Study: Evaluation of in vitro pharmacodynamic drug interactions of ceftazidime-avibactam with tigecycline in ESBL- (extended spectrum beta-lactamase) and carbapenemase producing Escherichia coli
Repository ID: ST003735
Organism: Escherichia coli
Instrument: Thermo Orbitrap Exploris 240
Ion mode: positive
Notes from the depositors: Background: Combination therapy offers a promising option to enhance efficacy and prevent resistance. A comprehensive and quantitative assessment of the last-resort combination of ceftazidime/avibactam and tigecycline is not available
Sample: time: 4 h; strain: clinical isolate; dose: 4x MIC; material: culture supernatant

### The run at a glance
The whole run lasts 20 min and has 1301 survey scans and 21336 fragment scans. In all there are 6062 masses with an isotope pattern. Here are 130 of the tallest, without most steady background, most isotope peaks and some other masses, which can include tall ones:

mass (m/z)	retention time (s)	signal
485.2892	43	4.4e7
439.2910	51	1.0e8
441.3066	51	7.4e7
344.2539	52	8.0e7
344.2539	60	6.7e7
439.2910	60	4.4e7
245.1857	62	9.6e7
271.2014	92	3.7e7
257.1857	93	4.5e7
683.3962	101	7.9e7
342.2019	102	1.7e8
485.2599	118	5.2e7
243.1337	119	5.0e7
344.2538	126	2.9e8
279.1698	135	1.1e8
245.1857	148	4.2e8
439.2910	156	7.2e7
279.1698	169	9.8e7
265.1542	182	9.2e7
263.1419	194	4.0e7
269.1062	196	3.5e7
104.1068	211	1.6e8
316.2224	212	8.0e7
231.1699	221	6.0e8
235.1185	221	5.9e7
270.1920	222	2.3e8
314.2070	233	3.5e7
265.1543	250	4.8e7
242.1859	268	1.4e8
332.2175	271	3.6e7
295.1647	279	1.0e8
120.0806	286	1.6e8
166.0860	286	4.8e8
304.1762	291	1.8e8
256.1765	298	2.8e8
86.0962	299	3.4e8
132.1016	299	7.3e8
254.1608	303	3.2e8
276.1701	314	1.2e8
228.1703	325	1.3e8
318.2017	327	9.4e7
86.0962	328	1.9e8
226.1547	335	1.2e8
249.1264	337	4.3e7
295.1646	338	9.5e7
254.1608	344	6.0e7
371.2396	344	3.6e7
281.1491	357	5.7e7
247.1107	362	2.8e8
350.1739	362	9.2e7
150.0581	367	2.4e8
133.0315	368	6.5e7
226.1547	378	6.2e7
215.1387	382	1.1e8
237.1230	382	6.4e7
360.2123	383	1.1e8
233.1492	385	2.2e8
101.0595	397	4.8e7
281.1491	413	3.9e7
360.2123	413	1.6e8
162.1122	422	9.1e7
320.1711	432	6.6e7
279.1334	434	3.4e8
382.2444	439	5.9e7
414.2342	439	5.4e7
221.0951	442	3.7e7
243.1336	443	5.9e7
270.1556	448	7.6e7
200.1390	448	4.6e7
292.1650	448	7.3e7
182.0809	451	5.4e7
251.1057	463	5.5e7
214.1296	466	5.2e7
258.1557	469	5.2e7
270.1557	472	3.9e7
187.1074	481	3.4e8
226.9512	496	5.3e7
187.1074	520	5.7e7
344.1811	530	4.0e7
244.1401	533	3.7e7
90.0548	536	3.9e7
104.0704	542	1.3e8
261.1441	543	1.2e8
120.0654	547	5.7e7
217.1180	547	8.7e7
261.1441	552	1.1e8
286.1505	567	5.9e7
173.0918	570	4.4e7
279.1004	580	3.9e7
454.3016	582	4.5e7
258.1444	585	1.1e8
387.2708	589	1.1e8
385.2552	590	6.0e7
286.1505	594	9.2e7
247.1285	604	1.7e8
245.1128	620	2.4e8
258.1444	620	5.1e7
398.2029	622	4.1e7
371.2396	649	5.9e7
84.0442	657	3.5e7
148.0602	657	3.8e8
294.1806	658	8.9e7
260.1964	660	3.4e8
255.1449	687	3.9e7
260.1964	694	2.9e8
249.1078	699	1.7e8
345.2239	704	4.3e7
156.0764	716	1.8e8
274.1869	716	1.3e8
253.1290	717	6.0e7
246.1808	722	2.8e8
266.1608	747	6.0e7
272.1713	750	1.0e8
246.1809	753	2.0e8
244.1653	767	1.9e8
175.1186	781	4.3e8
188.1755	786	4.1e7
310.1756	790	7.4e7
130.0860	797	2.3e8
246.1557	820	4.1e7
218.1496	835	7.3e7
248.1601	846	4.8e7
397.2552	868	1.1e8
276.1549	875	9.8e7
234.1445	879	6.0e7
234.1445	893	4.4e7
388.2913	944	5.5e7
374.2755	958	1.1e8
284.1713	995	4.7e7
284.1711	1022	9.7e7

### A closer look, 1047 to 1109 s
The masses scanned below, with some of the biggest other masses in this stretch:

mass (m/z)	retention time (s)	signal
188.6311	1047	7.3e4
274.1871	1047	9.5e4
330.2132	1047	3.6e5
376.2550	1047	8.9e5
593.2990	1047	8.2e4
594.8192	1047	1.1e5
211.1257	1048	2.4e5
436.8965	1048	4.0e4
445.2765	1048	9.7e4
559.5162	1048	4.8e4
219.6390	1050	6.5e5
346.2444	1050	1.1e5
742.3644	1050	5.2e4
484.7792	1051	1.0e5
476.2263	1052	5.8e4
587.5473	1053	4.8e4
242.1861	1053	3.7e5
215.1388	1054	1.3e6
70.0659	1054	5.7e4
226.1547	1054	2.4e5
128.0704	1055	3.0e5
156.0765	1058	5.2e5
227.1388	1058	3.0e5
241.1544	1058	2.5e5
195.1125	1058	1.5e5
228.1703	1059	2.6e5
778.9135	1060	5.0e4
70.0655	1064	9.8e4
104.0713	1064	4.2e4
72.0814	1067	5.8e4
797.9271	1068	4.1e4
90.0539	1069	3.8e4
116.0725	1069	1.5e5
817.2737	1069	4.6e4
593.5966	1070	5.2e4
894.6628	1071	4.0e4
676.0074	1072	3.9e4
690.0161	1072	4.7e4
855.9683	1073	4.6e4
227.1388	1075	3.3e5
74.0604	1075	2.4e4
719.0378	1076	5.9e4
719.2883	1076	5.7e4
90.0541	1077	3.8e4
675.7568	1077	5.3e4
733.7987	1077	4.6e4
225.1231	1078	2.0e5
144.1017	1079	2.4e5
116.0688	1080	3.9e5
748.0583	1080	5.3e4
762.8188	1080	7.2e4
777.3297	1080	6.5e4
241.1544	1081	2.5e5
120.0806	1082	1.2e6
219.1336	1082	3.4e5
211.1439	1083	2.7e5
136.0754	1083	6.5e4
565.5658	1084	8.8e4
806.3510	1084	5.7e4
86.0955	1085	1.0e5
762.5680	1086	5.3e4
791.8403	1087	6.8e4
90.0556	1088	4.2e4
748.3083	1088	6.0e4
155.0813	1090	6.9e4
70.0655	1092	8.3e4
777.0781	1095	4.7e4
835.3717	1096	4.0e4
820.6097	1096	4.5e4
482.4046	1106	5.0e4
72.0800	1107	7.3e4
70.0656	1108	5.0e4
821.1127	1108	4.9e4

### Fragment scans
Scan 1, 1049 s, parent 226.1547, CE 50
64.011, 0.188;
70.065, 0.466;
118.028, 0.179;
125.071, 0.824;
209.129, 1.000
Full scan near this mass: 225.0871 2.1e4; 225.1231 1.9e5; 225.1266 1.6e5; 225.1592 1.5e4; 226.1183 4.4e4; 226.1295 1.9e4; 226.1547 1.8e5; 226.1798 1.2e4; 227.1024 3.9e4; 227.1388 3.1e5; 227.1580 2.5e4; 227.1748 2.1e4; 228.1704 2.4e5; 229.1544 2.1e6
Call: The ion is C11H20N3O2+. (p = 0.93).
Annotated peaks:
  m/z 70.065 C4H8N+
  m/z 118.028 C7H4NO+
  m/z 125.071 C6H9N2O+
  m/z 209.129 C11H17N2O2+

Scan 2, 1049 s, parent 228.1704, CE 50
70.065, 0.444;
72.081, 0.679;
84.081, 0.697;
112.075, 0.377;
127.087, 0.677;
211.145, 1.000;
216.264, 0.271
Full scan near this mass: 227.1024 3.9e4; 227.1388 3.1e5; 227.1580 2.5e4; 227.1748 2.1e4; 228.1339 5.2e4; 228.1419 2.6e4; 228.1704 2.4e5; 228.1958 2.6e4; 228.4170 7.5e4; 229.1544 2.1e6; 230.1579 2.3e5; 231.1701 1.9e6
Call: The ion is C11H22N3O2+. (p = 0.97).
Annotated peaks:
  m/z 70.065 C4H8N+
  m/z 72.081 C4H10N+
  m/z 84.081 C5H10N+
  m/z 112.075 C6H10NO+
  m/z 127.087 C6H11N2O+
  m/z 211.145 C11H19N2O2+

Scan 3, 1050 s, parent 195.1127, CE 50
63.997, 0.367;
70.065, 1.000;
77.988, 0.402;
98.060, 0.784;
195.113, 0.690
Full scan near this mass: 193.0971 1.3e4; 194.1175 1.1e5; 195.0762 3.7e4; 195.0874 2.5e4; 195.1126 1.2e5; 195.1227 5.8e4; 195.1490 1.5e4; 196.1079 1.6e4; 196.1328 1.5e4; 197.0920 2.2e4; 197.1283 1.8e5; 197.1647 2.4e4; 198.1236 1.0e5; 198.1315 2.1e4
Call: The ion is C10H15N2O2+. (p = 0.98). Likely class: Carboxylic acids and derivatives.
Annotated peaks:
  m/z 70.065 C4H8N+
  m/z 98.060 C5H8NO+
  m/z 195.113 C10H15N2O2+ precursor

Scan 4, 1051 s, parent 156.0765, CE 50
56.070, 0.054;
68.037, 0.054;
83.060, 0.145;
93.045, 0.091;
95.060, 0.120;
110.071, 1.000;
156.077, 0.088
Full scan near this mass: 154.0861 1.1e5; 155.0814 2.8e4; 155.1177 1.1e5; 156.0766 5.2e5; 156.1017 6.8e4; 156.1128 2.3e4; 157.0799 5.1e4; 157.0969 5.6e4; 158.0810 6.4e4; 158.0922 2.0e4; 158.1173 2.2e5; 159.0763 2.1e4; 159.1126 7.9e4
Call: The ion is C6H10N3O2+. (p = 1.00).
Annotated peaks:
  m/z 83.060 C4H7N2+
  m/z 93.045 C5H5N2+
  m/z 95.060 C5H7N2+
  m/z 110.071 C5H8N3+
  m/z 156.077 C6H10N3O2+ precursor

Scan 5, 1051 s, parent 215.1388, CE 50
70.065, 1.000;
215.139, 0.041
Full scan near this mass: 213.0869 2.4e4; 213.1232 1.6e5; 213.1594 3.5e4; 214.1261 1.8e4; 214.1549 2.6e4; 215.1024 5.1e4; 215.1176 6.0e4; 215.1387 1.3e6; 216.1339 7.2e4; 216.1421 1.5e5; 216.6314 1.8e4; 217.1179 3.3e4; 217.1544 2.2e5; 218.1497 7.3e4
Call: Ion C10H19N2O3+, likely [M+H]+ of C10H18N2O3; structure open. (p = 0.99). Likely class: Carboxylic acids and derivatives.
Annotated peaks:
  m/z 70.065 C4H8N+
  m/z 215.139 C10H19N2O3+ precursor
Candidates for C10H18N2O3 [M+H]+, with the chance of each:
  0.12 H-Pro-Val-OH, CC(C)C(NC(=O)C1CCCN1)C(=O)O
  0.88 none of these

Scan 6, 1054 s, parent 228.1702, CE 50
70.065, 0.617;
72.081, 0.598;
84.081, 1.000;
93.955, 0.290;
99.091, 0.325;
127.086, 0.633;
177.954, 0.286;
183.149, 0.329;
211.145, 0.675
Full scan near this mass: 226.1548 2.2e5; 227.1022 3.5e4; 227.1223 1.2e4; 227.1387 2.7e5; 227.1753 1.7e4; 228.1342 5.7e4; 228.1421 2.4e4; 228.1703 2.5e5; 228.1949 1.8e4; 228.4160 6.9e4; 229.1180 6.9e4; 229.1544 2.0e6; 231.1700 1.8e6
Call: The ion is C11H22N3O2+. (p = 0.97).
Annotated peaks:
  m/z 70.065 C4H8N+
  m/z 72.081 C4H10N+
  m/z 84.081 C5H10N+
  m/z 99.091 C5H11N2+
  m/z 127.086 C6H11N2O+
  m/z 183.149 C10H19N2O+
  m/z 211.145 C11H19N2O2+

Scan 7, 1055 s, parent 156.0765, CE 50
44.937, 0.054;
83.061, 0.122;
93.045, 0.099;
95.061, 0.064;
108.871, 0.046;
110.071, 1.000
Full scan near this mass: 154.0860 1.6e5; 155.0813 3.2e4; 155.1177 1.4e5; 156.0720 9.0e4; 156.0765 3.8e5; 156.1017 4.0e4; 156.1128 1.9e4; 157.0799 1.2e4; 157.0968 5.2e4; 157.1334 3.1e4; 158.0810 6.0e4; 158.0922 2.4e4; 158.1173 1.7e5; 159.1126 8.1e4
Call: The ion is C6H10N3O2+. (p = 1.00).
Annotated peaks:
  m/z 83.061 C4H7N2+
  m/z 93.045 C5H5N2+
  m/z 95.061 C5H7N2+
  m/z 110.071 C5H8N3+

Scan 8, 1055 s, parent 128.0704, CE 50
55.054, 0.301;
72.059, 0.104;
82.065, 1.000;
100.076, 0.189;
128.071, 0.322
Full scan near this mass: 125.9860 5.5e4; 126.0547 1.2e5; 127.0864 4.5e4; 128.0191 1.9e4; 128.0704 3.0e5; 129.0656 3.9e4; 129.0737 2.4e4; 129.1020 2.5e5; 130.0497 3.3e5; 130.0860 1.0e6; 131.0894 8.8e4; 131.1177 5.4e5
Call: The ion is C6H10NO2+. (p = 1.00).
Annotated peaks:
  m/z 55.054 C4H7+
  m/z 82.065 C5H8N+
  m/z 100.076 C5H10NO+
  m/z 128.071 C6H10NO2+ precursor
Candidates, with the chance of each:
  0.31 O=C(O)C1=NCCCC1 as [M+H]+
  0.07 Isoguvacine, O=C(O)C1=CCNCC1 as [M+H]+
  0.04 O=C(O)C1CCC(O)CN1 as [M+H-H2O]+
  0.04 4-Methylene-proline, C=C1CNC(C(=O)O)C1 as [M+H]+
  0.54 none of these

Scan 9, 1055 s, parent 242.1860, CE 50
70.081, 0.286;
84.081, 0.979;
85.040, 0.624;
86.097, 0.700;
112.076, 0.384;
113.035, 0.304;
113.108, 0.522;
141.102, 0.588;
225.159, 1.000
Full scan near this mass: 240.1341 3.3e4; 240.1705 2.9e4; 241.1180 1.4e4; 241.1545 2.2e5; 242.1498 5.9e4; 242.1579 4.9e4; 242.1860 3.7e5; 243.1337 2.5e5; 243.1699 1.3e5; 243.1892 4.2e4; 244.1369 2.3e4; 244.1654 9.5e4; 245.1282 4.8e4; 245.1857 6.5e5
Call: Ion C12H24N3O2+, likely [M+H]+ of C12H23N3O2; structure open. (p = 0.73).
Annotated peaks:
  m/z 84.081 C5H10N+
  m/z 85.040 C3H5N2O+
  m/z 86.097 C5H12N+
  m/z 112.076 C6H10NO+
  m/z 113.035 C4H5N2O2+
  m/z 113.108 C6H13N2+
  m/z 141.102 C7H13N2O+
  m/z 225.159 C12H21N2O2+
Candidates for C12H23N3O2 [M+H]+, with the chance of each:
  0.34 3-(4-aminobutyl)-6-(2-methylpropyl)piperazine-2,5-dione, CC(C)CC1NC(=O)C(CCCCN)NC1=O
  0.12 3-(4-aminobutyl)-6-[(2S)-butan-2-yl]piperazine-2,5-dione, CCC(C)C1NC(=O)C(CCCCN)NC1=O (in silico)
  0.54 none of these

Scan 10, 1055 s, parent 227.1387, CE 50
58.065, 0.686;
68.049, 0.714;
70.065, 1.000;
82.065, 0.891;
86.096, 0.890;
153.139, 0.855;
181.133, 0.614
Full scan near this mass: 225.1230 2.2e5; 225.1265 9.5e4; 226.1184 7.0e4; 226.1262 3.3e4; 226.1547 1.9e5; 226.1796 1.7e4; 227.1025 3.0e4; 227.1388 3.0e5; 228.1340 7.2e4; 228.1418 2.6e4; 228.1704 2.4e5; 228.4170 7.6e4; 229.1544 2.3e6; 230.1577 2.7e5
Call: Ion C11H19N2O3+, likely [M+H]+ of C11H18N2O3; structure open. (p = 0.98).
Annotated peaks:
  m/z 58.065 C3H8N+
  m/z 68.049 C4H6N+
  m/z 70.065 C4H8N+
  m/z 82.065 C5H8N+
  m/z 86.096 C5H12N+
  m/z 153.139 C9H17N2+
  m/z 181.133 C10H17N2O+
Candidates for C11H18N2O3 [M+H]+, with the chance of each:
  0.12 cyclo(L-Leu-L-4-Hyp), CC(C)CC1NC(=O)C2CC(O)CN2C1=O
  0.10 CC(C)CC1NC(=O)C2C(O)CCN2C1=O
  0.07 CCC(C)C1NC(=O)C2C(O)CCN2C1=O
  0.04 CCC(C)C1NC(=O)C2CCC(O)N2C1=O
  0.04 Staphyloamide A, CCC(C)C1NC(=O)C2(O)CCCN2C1=O
  0.63 none of these

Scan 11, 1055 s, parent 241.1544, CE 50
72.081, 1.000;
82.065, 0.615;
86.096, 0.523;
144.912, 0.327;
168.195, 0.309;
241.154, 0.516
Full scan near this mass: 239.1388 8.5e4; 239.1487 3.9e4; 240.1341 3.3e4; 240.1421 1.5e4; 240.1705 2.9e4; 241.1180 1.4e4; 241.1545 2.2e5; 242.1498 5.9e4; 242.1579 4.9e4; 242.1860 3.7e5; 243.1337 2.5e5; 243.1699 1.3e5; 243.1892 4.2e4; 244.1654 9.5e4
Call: The ion is C12H21N2O3+. (p = 0.93).
Annotated peaks:
  m/z 72.081 C4H10N+
  m/z 82.065 C5H8N+
  m/z 86.096 C5H12N+
  m/z 241.154 C12H21N2O3+ precursor
Candidates for C12H20N2O3 [M+H]+, with the chance of each:
  0.10 COC(=O)C1CCCC2NC(C(C)C)C(=O)N21
  0.03 CCNC(C)CC(=O)NC1C=CC(C(=O)O)C1
  0.87 none of these

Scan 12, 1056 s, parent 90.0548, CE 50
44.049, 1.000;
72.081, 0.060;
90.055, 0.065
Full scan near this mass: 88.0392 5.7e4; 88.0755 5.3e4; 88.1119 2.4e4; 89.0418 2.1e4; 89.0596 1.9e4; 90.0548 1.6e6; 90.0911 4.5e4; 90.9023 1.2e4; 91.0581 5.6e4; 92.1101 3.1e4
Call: The ion is C3H8NO2+. (p = 1.00).
Annotated peaks:
  m/z 44.049 C2H6N+
  m/z 90.055 C3H8NO2+ precursor

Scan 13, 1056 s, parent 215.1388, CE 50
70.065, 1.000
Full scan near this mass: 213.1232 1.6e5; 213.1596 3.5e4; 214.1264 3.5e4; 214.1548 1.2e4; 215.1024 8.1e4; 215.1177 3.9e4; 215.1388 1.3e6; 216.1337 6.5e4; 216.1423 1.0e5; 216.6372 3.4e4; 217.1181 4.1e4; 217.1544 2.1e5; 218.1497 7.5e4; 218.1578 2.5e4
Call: Ion C10H19N2O3+, likely [M+H]+ of C10H18N2O3; structure open. (p = 0.98). Likely class: Carboxylic acids and derivatives.
Annotated peaks:
  m/z 70.065 C4H8N+
Candidates for C10H18N2O3 [M+H]+, with the chance of each:
  0.26 H-Pro-Val-OH, CC(C)C(NC(=O)C1CCCN1)C(=O)O
  0.74 none of these

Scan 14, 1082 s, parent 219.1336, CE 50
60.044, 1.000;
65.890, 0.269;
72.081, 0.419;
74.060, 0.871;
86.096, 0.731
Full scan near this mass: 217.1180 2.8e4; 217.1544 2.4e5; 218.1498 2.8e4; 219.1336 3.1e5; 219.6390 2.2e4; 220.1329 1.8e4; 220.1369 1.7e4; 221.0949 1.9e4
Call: Ion C9H19N2O4+, likely [M+H]+ of C9H18N2O4; structure open. (p = 0.99).
Annotated peaks:
  m/z 60.044 C2H6NO+
  m/z 72.081 C4H10N+
  m/z 74.060 C3H8NO+
  m/z 86.096 C5H12N+
Candidates for C9H18N2O4 [M+H]+, with the chance of each:
  0.06 Leu-Ser, CC(C)CC(N)C(=O)NC(CO)C(=O)O
  0.06 Serylleucine, CC(C)CC(NC(=O)C(N)CO)C(=O)O
  0.88 none of these

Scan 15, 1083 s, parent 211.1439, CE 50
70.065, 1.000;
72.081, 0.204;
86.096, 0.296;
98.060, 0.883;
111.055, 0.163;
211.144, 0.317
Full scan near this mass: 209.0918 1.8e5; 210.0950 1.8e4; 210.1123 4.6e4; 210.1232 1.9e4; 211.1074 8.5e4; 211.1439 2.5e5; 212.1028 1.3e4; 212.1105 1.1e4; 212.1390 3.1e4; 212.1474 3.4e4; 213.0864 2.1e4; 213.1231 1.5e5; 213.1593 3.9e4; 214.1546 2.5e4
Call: The ion is C11H19N2O2+. (p = 1.00). Likely class: Carboxylic acids and derivatives.
Annotated peaks:
  m/z 70.065 C4H8N+
  m/z 72.081 C4H10N+
  m/z 86.096 C5H12N+
  m/z 98.060 C5H8NO+
  m/z 111.055 C5H7N2O+
  m/z 211.144 C11H19N2O2+ precursor

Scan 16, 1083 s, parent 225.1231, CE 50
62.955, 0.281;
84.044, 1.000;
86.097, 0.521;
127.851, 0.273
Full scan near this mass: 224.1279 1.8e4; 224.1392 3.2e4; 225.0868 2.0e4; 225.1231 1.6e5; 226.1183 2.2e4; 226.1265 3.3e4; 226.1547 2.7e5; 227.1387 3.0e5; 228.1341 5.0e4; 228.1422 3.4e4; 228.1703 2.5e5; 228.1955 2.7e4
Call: The ion is C11H17N2O3+. (p = 0.91). Likely class: Carboxylic acids and derivatives.
Annotated peaks:
  m/z 84.044 C4H6NO+
  m/z 86.097 C5H12N+
Candidates for C11H18N2O4 [M+H-H2O]+, with the chance of each:
  0.15 Pyroglutamylleucine, CC(C)CC(NC(=O)C1CCC(=O)N1)C(=O)O
  0.85 none of these

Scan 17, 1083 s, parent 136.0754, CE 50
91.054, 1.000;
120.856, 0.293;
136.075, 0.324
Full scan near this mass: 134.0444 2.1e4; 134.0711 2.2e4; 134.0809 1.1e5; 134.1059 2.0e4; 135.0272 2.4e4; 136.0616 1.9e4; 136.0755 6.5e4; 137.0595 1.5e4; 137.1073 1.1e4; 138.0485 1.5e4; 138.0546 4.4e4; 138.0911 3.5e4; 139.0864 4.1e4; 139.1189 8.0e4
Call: The ion is C8H10NO+. Possibly formed in the source. (p = 0.98).
Annotated peaks:
  m/z 91.054 C7H7+
  m/z 136.075 C8H10NO+ precursor

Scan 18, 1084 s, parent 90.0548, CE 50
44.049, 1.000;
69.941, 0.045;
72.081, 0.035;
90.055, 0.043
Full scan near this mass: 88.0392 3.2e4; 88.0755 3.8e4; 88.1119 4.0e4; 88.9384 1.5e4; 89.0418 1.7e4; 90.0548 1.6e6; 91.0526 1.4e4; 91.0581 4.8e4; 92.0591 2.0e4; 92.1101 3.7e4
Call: The ion is C3H8NO2+. (p = 1.00).
Annotated peaks:
  m/z 44.049 C2H6N+
  m/z 90.055 C3H8NO2+ precursor
Candidates for C3H7NO2 [M+H]+, with the chance of each:
  0.05 Alanine, CC(N)C(=O)O
  0.04 Sarcosine, CNCC(=O)O
  0.03 beta-Alanine, NCCC(=O)O
  0.88 none of these

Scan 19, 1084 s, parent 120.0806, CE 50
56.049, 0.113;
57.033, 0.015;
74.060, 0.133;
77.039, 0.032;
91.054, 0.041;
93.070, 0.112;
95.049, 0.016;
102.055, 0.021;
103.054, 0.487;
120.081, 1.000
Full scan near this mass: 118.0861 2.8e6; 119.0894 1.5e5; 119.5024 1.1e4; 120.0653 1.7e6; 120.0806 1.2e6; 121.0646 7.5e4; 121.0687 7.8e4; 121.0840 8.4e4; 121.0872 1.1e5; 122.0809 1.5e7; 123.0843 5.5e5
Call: The ion is C8H10N+. Possibly formed in the source. (p = 1.00).
Annotated peaks:
  m/z 56.049 C3H6N+
  m/z 77.039 C6H5+
  m/z 91.054 C7H7+
  m/z 93.070 C7H9+
  m/z 103.054 C8H7+
  m/z 120.081 C8H10N+ precursor

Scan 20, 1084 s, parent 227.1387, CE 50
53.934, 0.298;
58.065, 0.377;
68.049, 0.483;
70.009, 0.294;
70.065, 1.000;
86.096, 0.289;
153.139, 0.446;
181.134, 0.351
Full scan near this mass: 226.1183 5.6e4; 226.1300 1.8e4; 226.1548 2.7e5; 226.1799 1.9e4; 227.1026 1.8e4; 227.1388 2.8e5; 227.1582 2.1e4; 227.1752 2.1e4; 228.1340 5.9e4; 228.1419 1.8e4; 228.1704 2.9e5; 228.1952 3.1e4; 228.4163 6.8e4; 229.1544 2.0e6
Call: Ion C11H19N2O3+, likely [M+H]+ of C11H18N2O3; structure open. (p = 0.94).
Annotated peaks:
  m/z 58.065 C3H8N+
  m/z 68.049 C4H6N+
  m/z 70.065 C4H8N+
  m/z 86.096 C5H12N+
  m/z 153.139 C9H17N2+
  m/z 181.134 C10H17N2O+
Candidates for C11H18N2O3 [M+H]+, with the chance of each:
  0.12 cyclo(L-Leu-L-4-Hyp), CC(C)CC1NC(=O)C2CC(O)CN2C1=O
  0.10 CC(C)CC1NC(=O)C2C(O)CCN2C1=O
  0.07 CCC(C)C1NC(=O)C2C(O)CCN2C1=O
  0.04 CCC(C)C1NC(=O)C2CCC(O)N2C1=O
  0.04 Staphyloamide A, CCC(C)C1NC(=O)C2(O)CCCN2C1=O
  0.63 none of these

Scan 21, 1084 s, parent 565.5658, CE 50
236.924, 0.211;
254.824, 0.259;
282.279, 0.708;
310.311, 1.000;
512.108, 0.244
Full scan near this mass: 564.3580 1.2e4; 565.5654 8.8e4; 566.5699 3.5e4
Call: The ion is C36H73N2O2+. (p = 0.93).
Annotated peaks:
  m/z 282.279 C18H36NO+
  m/z 310.311 C20H40NO+
Candidates for C36H72N2O2 [M+H]+, with the chance of each:
  0.37 N-[2-(hexadecanoylamino)ethyl]octadecanamide, CCCCCCCCCCCCCCCCCC(=O)NCCNC(=O)CCCCCCCCCCCCCCC
  0.04 N-[4-(hexadecanoylamino)butyl]hexadecanamide, CCCCCCCCCCCCCCCC(=O)NCCCCNC(=O)CCCCCCCCCCCCCCC
  0.59 none of these

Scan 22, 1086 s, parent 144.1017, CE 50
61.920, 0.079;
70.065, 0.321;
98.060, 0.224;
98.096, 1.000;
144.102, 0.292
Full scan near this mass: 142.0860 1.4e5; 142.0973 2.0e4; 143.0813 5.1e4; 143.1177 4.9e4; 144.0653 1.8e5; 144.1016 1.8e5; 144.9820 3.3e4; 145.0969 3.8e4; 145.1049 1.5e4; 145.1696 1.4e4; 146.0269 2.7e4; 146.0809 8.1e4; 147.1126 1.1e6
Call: The ion is C7H14NO2+. (p = 1.00).
Annotated peaks:
  m/z 70.065 C4H8N+
  m/z 98.060 C5H8NO+
  m/z 98.096 C6H12N+
  m/z 144.102 C7H14NO2+ precursor

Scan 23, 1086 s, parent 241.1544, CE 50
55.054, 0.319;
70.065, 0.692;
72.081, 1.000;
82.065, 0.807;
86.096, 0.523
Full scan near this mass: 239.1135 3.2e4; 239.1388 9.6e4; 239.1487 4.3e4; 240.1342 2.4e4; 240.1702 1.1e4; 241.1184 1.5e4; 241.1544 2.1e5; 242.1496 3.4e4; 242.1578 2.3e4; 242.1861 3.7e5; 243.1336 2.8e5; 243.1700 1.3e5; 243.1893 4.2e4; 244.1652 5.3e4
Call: Ion C12H21N2O3+, likely [M+H]+ of C12H20N2O3; structure open. (p = 0.88).
Annotated peaks:
  m/z 55.054 C4H7+
  m/z 70.065 C4H8N+
  m/z 72.081 C4H10N+
  m/z 82.065 C5H8N+
  m/z 86.096 C5H12N+

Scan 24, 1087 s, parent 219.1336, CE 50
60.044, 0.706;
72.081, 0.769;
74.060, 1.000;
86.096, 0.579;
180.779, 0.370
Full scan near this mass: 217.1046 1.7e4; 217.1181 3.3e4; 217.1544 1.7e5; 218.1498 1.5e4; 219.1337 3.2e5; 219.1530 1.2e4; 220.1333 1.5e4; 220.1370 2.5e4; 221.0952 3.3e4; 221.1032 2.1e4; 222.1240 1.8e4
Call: Ion C9H19N2O4+, likely [M+H]+ of C9H18N2O4; structure open. (p = 0.99). Likely class: Carboxylic acids and derivatives.
Annotated peaks:
  m/z 60.044 C2H6NO+
  m/z 72.081 C4H10N+
  m/z 74.060 C3H8NO+
  m/z 86.096 C5H12N+

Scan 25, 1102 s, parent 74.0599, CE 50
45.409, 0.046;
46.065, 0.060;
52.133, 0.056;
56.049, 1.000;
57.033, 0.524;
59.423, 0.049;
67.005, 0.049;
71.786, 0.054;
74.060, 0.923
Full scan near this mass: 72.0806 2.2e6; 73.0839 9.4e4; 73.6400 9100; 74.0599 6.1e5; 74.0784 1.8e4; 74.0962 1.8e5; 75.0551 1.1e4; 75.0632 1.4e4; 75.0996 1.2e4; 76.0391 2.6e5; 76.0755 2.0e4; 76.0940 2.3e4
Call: Ion C3H8NO+, likely [M+H]+ of C3H7NO; structure open. (p = 0.89).
Annotated peaks:
  m/z 46.065 C2H8N+
  m/z 56.049 C3H6N+
  m/z 57.033 C3H5O+
  m/z 74.060 C3H8NO+ precursor
Candidates for C3H7NO [M+H]+, with the chance of each:
  0.39 Aminoacetone, CC(=O)CN
  0.09 Propanamide, CCC(N)=O
  0.03 2-aminoprop-2-en-1-ol, C=C(N)CO
  0.49 none of these

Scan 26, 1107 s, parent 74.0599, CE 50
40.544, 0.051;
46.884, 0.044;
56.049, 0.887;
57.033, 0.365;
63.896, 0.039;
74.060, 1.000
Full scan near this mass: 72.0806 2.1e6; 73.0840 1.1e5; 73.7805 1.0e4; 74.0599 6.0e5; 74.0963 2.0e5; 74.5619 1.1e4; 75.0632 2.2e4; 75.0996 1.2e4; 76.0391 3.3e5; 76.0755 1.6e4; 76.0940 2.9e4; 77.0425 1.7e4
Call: Ion C3H8NO+, likely [M+H]+ of C3H7NO; structure open. (p = 0.70).
Annotated peaks:
  m/z 56.049 C3H6N+
  m/z 57.033 C3H5O+
  m/z 74.060 C3H8NO+ precursor
Candidates for C3H7NO [M+H]+, with the chance of each:
  0.28 2-aminoprop-2-en-1-ol, C=C(N)CO
  0.13 Propanamide, CCC(N)=O
  0.10 N-Methylacetamide, CNC(C)=O
  0.06 3-aminoprop-2-en-1-ol, NC=CCO
  0.43 none of these

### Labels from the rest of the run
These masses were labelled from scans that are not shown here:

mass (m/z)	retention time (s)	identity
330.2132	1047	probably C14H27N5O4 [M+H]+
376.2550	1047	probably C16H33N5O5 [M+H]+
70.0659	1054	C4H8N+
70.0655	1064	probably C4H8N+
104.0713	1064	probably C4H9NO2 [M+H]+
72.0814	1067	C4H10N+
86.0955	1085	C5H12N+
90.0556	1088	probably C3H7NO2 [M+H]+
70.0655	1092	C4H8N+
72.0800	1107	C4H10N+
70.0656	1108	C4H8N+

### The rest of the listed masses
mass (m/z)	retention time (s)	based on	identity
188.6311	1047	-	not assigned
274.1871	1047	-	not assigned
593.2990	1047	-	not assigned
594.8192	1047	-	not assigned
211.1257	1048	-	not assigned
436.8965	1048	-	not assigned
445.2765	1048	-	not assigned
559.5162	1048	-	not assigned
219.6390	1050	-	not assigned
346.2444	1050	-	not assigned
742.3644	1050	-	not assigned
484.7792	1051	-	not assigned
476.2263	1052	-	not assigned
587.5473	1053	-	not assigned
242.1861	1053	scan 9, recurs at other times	probably C12H23N3O2 [M+H]+ (perhaps background, or a peak's tail)
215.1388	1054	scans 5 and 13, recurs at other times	probably C10H18N2O3 [M+H]+ (perhaps background, or a peak's tail)
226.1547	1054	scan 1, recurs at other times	C11H20N3O2+ (perhaps background, or a peak's tail)
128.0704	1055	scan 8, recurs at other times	C6H10NO2+ (perhaps background, or a peak's tail)
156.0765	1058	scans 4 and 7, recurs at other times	C6H10N3O2+ (perhaps background, or a peak's tail)
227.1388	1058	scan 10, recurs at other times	probably C11H18N2O3 [M+H]+ (perhaps background, or a peak's tail)
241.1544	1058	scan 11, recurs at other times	C12H21N2O3+ (perhaps background, or a peak's tail)
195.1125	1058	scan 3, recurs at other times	C10H15N2O2+ (perhaps background, or a peak's tail)
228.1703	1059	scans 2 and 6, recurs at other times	C11H22N3O2+ (perhaps background, or a peak's tail)
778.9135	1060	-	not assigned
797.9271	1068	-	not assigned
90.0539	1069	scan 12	C3H8NO2+
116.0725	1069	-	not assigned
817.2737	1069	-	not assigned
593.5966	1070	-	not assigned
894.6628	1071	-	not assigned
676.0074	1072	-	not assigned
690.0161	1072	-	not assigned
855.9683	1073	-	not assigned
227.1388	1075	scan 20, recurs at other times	probably C11H18N2O3 [M+H]+ (perhaps background, or a peak's tail)
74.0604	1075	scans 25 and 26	probably C3H7NO [M+H]+
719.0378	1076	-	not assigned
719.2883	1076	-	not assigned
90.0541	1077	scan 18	C3H8NO2+
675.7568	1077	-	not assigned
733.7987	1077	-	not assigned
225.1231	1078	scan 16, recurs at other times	C11H17N2O3+ (perhaps background, or a peak's tail)
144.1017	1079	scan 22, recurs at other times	C7H14NO2+ (perhaps background, or a peak's tail)
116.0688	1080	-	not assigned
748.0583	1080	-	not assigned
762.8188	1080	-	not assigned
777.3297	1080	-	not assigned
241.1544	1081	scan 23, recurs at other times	probably C12H20N2O3 [M+H]+ (perhaps background, or a peak's tail)
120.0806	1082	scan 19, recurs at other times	C8H10N+ (perhaps background, or a peak's tail)
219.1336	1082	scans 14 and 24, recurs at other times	probably C9H18N2O4 [M+H]+ (perhaps background, or a peak's tail)
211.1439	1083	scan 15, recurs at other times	C11H19N2O2+ (perhaps background, or a peak's tail)
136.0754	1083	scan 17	probably C8H10NO+
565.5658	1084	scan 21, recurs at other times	C36H73N2O2+ (perhaps background, or a peak's tail)
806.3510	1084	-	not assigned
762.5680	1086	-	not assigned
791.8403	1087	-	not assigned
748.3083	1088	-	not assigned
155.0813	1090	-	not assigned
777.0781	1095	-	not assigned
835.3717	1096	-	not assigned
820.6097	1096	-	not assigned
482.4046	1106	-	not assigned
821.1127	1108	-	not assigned